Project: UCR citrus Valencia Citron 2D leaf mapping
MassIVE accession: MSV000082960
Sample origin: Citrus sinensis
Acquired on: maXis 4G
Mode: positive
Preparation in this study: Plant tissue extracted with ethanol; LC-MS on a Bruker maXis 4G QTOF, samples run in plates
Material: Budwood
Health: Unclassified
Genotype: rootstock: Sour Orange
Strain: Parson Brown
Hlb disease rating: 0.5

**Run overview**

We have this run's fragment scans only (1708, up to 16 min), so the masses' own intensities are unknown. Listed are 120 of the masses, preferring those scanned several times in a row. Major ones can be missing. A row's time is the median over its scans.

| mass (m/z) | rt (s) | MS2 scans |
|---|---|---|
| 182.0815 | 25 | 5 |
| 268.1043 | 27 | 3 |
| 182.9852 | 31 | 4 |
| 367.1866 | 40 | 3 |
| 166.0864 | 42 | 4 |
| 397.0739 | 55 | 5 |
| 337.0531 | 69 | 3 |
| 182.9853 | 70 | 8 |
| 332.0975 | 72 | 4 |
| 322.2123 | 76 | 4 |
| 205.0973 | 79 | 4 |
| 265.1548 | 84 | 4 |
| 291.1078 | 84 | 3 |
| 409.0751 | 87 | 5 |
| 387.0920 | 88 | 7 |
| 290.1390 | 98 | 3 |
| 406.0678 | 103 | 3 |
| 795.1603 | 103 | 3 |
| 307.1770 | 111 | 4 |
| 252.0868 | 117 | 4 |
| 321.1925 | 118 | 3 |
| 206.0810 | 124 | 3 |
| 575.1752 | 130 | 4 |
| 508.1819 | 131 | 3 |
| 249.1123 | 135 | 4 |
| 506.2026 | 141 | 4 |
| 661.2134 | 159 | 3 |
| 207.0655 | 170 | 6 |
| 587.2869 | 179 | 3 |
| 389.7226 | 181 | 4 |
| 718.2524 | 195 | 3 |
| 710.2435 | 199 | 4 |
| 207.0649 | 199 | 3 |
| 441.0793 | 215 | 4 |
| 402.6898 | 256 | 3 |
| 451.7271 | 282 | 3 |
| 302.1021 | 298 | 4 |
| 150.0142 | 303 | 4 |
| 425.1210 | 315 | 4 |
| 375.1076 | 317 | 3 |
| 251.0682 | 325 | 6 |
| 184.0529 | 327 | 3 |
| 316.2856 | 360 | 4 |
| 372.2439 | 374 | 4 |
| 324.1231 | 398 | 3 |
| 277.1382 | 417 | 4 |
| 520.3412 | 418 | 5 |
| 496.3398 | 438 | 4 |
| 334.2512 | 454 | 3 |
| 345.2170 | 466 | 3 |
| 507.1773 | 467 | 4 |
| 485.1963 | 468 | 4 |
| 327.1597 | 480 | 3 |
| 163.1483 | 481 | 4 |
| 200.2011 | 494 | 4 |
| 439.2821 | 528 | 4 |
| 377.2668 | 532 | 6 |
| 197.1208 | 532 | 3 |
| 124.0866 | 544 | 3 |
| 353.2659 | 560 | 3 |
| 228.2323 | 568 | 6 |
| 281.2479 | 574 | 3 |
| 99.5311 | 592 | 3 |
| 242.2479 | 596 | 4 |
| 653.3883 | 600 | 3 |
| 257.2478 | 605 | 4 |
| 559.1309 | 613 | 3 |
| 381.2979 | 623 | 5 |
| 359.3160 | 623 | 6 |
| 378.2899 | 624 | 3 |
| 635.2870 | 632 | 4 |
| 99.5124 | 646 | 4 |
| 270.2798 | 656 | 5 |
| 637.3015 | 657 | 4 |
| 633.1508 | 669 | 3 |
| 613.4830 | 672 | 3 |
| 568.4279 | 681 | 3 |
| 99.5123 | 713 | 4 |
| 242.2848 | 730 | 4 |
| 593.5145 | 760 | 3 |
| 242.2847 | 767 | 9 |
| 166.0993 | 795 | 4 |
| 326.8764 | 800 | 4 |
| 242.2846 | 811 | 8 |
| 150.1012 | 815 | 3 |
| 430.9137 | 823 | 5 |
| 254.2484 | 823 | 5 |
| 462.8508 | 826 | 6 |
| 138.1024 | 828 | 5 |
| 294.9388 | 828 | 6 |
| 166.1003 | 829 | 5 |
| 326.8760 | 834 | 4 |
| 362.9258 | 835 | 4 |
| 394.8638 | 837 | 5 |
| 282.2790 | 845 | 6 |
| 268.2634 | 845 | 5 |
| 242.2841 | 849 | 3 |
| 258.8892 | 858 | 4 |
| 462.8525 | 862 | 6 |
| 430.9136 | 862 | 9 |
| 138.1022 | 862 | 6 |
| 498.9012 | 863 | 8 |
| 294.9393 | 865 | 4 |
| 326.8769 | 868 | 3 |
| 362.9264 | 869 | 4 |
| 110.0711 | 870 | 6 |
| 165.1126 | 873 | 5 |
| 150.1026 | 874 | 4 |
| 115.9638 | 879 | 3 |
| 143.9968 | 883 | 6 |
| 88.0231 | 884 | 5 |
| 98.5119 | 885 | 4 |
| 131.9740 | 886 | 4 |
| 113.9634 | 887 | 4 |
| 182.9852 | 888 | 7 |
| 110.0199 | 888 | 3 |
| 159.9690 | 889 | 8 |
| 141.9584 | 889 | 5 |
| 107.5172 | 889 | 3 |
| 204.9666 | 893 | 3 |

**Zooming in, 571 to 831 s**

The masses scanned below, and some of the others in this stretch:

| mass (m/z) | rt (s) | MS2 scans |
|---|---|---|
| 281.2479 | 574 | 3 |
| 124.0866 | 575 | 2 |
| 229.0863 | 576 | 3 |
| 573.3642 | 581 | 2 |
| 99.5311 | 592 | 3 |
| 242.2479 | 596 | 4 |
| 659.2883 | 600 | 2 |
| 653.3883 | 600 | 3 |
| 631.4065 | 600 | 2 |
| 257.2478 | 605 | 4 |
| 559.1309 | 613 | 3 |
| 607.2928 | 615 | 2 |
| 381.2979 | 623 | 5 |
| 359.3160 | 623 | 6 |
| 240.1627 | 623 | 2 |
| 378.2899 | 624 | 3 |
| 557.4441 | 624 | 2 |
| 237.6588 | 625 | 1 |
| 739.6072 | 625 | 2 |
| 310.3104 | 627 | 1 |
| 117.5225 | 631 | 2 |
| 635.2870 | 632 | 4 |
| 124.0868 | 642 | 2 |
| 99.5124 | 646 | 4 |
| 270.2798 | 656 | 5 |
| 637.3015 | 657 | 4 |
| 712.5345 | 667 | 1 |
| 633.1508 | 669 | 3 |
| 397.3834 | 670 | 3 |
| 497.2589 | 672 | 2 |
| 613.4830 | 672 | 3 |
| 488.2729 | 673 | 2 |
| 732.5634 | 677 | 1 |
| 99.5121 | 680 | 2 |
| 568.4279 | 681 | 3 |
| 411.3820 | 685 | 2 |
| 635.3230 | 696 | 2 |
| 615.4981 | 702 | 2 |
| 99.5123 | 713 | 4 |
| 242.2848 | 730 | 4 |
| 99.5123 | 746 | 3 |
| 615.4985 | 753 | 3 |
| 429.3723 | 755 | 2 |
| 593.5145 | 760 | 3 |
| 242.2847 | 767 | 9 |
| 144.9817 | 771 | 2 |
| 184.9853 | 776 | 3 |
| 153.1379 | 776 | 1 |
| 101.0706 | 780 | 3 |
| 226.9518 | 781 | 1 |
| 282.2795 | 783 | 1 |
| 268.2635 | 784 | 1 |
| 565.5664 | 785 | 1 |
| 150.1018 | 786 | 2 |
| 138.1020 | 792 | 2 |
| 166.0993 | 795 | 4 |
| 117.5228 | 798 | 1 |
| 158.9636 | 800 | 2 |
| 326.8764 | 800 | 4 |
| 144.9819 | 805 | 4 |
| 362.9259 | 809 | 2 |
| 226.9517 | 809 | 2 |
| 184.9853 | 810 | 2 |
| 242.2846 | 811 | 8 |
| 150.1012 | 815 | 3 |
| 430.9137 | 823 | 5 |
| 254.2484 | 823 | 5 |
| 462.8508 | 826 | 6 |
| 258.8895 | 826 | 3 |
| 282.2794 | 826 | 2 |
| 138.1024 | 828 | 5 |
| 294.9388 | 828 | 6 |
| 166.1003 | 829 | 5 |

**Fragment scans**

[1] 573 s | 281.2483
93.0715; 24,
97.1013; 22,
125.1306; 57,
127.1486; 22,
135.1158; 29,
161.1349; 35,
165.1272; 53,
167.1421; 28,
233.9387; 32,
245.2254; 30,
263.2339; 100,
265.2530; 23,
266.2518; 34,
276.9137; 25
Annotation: The ion is C18H33O2+. Some main peaks are unassigned, so the spectrum may be mixed.

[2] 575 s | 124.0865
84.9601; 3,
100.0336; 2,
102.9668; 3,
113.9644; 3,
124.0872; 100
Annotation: Ion formula probably C6H10N3+.

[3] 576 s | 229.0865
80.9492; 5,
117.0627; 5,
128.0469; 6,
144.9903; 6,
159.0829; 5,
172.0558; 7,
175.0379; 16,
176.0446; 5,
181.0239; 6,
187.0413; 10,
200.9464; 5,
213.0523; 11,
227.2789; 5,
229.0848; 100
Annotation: Ion formula probably C14H13O3+.

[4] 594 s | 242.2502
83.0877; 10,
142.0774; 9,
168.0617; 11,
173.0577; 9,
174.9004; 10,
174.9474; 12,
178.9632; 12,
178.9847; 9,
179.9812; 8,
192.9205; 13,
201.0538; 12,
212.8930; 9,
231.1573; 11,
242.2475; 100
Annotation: Ion formula probably C15H32NO+. This scan alone may not settle the call.

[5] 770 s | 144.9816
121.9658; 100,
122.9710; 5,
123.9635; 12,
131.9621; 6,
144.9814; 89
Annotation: Reads as inorganic or metal-containing ion.

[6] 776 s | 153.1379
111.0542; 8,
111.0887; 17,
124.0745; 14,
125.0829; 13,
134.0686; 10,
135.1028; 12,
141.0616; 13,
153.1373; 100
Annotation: Ion formula probably C9H17N2+. This scan alone may not settle the call.

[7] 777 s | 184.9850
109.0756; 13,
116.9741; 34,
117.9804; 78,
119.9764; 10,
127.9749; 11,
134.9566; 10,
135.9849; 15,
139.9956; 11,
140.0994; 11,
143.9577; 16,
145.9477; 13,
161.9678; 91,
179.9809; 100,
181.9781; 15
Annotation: Reads as inorganic or metal-containing ion.

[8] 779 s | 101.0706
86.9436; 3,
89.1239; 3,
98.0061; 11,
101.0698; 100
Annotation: Ion formula probably C4H9N2O+.

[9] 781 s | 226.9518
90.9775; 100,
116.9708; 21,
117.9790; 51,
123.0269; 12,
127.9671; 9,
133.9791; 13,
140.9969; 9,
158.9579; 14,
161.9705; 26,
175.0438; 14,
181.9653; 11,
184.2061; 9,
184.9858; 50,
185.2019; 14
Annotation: Reads as salt cluster ion. This scan alone may not settle the call.

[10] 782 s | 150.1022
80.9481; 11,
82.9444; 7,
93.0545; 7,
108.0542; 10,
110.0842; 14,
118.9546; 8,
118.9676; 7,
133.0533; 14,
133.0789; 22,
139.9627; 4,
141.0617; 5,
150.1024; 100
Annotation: The ion is C8H12N3+. This scan alone may not settle the call.

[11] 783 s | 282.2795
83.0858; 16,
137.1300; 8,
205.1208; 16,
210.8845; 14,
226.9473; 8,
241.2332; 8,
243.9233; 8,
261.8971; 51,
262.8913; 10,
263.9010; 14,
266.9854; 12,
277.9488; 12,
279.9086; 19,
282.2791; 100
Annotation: Ion formula probably C18H36NO+. May be an in-source fragment. Some main peaks are unassigned, so the spectrum may be mixed.

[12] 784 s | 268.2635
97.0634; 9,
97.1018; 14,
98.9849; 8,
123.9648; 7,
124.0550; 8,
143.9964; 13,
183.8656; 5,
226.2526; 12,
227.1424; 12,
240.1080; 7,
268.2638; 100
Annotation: Ion formula probably C17H34NO+.

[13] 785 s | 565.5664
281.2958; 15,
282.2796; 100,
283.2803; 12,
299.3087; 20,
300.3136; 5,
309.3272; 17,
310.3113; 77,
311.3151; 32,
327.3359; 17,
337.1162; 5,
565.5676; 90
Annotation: [M+H]+ of C36H72N2O2; probably N-[2-(hexadecanoylamino)ethyl]octadecanamide, CCCCCCCCCCCCCCCCCC(=O)NCCNC(=O)CCCCCCCCCCCCCCC or a near isomer.
Peak formulas, by exact mass: m/z 281.2958 C18H37N2+ | m/z 282.2796 C18H36NO+ | m/z 309.3272 C20H41N2+ | m/z 310.3113 C20H40NO+ | m/z 327.3359 C20H43N2O+ | m/z 565.5676 C36H73N2O2+ precursor

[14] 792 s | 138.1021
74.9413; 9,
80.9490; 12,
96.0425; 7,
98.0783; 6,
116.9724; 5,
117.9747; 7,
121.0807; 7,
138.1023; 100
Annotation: Ion formula probably C7H12N3+. This scan alone may not settle the call.

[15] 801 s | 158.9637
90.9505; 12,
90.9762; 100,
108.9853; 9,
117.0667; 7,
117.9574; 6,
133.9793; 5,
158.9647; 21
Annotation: Reads as salt cluster ion.

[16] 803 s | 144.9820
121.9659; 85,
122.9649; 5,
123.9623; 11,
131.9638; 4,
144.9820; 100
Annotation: Reads as inorganic or metal-containing ion.

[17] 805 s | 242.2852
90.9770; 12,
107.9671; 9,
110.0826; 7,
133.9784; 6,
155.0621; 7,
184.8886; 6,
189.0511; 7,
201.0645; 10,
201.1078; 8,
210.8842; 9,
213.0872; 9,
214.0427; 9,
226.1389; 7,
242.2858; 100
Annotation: Ion formula probably C16H36N+. This scan alone may not settle the call.

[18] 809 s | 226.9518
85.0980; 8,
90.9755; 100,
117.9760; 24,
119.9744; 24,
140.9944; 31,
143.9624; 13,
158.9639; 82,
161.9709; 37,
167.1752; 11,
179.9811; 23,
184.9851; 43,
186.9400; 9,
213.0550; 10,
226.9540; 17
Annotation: Reads as salt cluster ion.

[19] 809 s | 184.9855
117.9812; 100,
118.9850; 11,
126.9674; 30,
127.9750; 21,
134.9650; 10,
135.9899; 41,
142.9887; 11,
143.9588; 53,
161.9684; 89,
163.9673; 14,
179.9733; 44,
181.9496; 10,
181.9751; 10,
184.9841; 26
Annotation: Reads as inorganic or metal-containing ion.

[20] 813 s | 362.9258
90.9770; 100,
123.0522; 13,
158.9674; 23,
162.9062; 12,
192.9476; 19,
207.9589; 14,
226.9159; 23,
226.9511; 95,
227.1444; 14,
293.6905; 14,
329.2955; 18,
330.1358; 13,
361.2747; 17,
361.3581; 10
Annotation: Reads as salt cluster ion. This scan alone may not settle the call.

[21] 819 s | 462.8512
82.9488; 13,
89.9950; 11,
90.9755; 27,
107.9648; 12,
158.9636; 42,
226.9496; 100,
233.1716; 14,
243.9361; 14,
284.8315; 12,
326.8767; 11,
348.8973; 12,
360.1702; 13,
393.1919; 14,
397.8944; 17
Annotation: Reads as inorganic or metal-containing ion. This scan alone may not settle the call.

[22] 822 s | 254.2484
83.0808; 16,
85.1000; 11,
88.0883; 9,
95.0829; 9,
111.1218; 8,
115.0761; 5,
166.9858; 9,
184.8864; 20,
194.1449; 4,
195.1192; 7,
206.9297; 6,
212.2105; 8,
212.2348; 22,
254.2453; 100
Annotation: Ion formula probably C16H32NO+. This scan alone may not settle the call.

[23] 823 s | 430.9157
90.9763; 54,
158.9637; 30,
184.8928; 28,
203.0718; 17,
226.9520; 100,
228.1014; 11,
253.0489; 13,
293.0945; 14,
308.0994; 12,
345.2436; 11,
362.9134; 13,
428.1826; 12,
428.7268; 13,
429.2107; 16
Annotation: Reads as salt cluster ion. This scan alone may not settle the call.

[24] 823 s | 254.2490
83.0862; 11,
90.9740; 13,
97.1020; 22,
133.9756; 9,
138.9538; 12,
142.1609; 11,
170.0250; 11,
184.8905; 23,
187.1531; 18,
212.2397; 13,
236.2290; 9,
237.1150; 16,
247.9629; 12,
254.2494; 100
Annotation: Ion formula probably C16H32NO+. This scan alone may not settle the call.

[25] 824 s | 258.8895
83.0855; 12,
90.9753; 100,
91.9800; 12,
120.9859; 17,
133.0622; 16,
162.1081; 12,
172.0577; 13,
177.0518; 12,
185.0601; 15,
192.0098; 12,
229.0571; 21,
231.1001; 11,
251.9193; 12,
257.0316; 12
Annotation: Reads as inorganic or metal-containing ion. This scan alone may not settle the call.

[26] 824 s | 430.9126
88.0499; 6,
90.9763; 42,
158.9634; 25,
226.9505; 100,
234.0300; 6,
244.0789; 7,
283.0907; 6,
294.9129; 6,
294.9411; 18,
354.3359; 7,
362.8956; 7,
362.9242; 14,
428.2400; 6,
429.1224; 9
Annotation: Reads as salt cluster ion.

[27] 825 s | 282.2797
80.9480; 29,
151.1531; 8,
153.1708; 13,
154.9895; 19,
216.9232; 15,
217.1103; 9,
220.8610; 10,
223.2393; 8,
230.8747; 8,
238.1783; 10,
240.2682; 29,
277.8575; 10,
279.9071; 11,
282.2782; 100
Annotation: The ion is C18H36NO+. This scan alone may not settle the call.

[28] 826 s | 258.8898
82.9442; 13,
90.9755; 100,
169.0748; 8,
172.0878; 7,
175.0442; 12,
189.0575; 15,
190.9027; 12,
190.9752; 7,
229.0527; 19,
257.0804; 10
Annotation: Reads as inorganic or metal-containing ion.

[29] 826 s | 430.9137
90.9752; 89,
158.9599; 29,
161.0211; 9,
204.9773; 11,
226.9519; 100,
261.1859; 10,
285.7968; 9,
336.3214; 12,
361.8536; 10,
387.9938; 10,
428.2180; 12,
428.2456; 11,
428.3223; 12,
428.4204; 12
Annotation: Reads as salt cluster ion. This scan alone may not settle the call.

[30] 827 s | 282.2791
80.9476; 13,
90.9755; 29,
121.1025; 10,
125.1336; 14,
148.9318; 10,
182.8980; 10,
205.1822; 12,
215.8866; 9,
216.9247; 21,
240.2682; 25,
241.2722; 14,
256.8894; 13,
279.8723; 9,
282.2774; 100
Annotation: Ion formula probably C18H36NO+.

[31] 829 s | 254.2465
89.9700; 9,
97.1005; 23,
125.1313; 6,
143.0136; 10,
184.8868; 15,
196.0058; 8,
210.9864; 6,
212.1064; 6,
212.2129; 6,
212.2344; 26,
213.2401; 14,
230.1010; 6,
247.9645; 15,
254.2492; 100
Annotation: Ion formula probably C16H32NO+. This scan alone may not settle the call.

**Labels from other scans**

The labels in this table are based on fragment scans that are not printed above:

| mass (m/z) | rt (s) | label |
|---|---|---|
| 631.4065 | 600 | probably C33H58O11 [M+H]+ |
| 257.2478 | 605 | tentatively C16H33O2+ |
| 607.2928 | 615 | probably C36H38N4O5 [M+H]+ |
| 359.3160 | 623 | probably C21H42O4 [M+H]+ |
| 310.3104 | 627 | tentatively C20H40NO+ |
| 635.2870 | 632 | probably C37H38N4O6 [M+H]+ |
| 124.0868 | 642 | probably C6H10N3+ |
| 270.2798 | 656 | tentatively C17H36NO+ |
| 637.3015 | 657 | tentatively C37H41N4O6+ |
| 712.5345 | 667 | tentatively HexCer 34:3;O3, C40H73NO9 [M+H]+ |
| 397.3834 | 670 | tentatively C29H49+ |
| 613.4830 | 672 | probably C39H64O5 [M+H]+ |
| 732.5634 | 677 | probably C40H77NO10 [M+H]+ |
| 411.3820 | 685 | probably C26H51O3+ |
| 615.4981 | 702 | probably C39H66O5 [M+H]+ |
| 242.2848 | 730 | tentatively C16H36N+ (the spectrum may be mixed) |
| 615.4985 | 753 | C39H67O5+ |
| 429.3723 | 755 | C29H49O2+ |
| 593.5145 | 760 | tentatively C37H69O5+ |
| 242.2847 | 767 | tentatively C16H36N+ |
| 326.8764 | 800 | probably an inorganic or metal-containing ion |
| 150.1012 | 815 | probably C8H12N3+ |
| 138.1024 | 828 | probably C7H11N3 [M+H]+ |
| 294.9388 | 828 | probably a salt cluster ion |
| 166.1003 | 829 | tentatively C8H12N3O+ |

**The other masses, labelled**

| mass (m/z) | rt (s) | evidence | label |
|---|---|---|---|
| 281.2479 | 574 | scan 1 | probably C18H33O2+ (the spectrum may be mixed) |
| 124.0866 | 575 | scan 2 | tentatively C6H10N3+ |
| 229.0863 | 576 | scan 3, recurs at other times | tentatively C14H13O3+ (perhaps background, or a peak's tail) |
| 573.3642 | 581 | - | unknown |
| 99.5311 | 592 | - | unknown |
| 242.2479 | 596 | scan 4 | tentatively C15H32NO+ |
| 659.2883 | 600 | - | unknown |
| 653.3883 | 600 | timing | probably [M+Na]+ of the molecule that gives 631.4065 (C33H58O11) |
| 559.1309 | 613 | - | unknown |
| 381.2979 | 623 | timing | probably [M+Na]+ of the molecule that gives 359.3160 (C21H42O4) |
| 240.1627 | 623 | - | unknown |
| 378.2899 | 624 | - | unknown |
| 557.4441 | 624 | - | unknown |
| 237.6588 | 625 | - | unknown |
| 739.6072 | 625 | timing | probably [2M+Na]+ of the molecule that gives 359.3160 (C21H42O4) |
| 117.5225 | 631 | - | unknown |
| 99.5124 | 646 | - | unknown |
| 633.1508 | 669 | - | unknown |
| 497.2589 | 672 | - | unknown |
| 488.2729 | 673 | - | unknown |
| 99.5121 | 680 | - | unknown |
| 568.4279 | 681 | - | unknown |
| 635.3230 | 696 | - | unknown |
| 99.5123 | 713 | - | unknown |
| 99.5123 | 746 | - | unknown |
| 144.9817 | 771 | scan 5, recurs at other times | probably an inorganic or metal-containing ion (perhaps background, or a peak's tail) |
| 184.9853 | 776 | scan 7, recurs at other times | probably an inorganic or metal-containing ion (perhaps background, or a peak's tail) |
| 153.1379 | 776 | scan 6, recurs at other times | tentatively C9H17N2+ (perhaps background, or a peak's tail) |
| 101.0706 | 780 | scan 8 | tentatively C4H9N2O+ |
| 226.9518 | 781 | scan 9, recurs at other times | probably a salt cluster ion (perhaps background, or a peak's tail) |
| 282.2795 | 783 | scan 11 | tentatively C18H36NO+ (the spectrum may be mixed) |
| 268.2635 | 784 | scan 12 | tentatively C17H34NO+ |
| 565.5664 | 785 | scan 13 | likely N-[2-(hexadecanoylamino)ethyl]octadecanamide or an isomer, C36H72N2O2 [M+H]+, usually a lab contaminant |
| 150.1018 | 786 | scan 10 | probably C8H12N3+ |
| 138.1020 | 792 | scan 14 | tentatively C7H12N3+ |
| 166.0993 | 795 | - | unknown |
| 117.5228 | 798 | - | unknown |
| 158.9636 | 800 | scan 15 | probably a salt cluster ion |
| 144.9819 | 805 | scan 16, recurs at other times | probably an inorganic or metal-containing ion (perhaps background, or a peak's tail) |
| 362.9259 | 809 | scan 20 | probably a salt cluster ion |
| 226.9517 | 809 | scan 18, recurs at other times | probably a salt cluster ion (perhaps background, or a peak's tail) |
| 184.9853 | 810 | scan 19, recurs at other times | probably an inorganic or metal-containing ion (perhaps background, or a peak's tail) |
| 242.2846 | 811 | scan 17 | tentatively C16H36N+ |
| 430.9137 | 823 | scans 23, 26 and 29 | probably a salt cluster ion |
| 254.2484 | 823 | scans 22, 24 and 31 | tentatively C16H32NO+ |
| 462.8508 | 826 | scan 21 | probably an inorganic or metal-containing ion |
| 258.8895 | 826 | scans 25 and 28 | probably an inorganic or metal-containing ion |
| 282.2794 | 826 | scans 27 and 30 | probably C18H36NO+ |

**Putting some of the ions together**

- At 600 s, 2 masses probably come from one molecule, C33H58O11: 631.4065 [M+H]+ and 653.3883 [M+Na]+.
- At 623 s, 3 masses probably come from one molecule, C21H42O4: 359.3160 [M+H]+, 381.2979 [M+Na]+ and 739.6072 [2M+Na]+.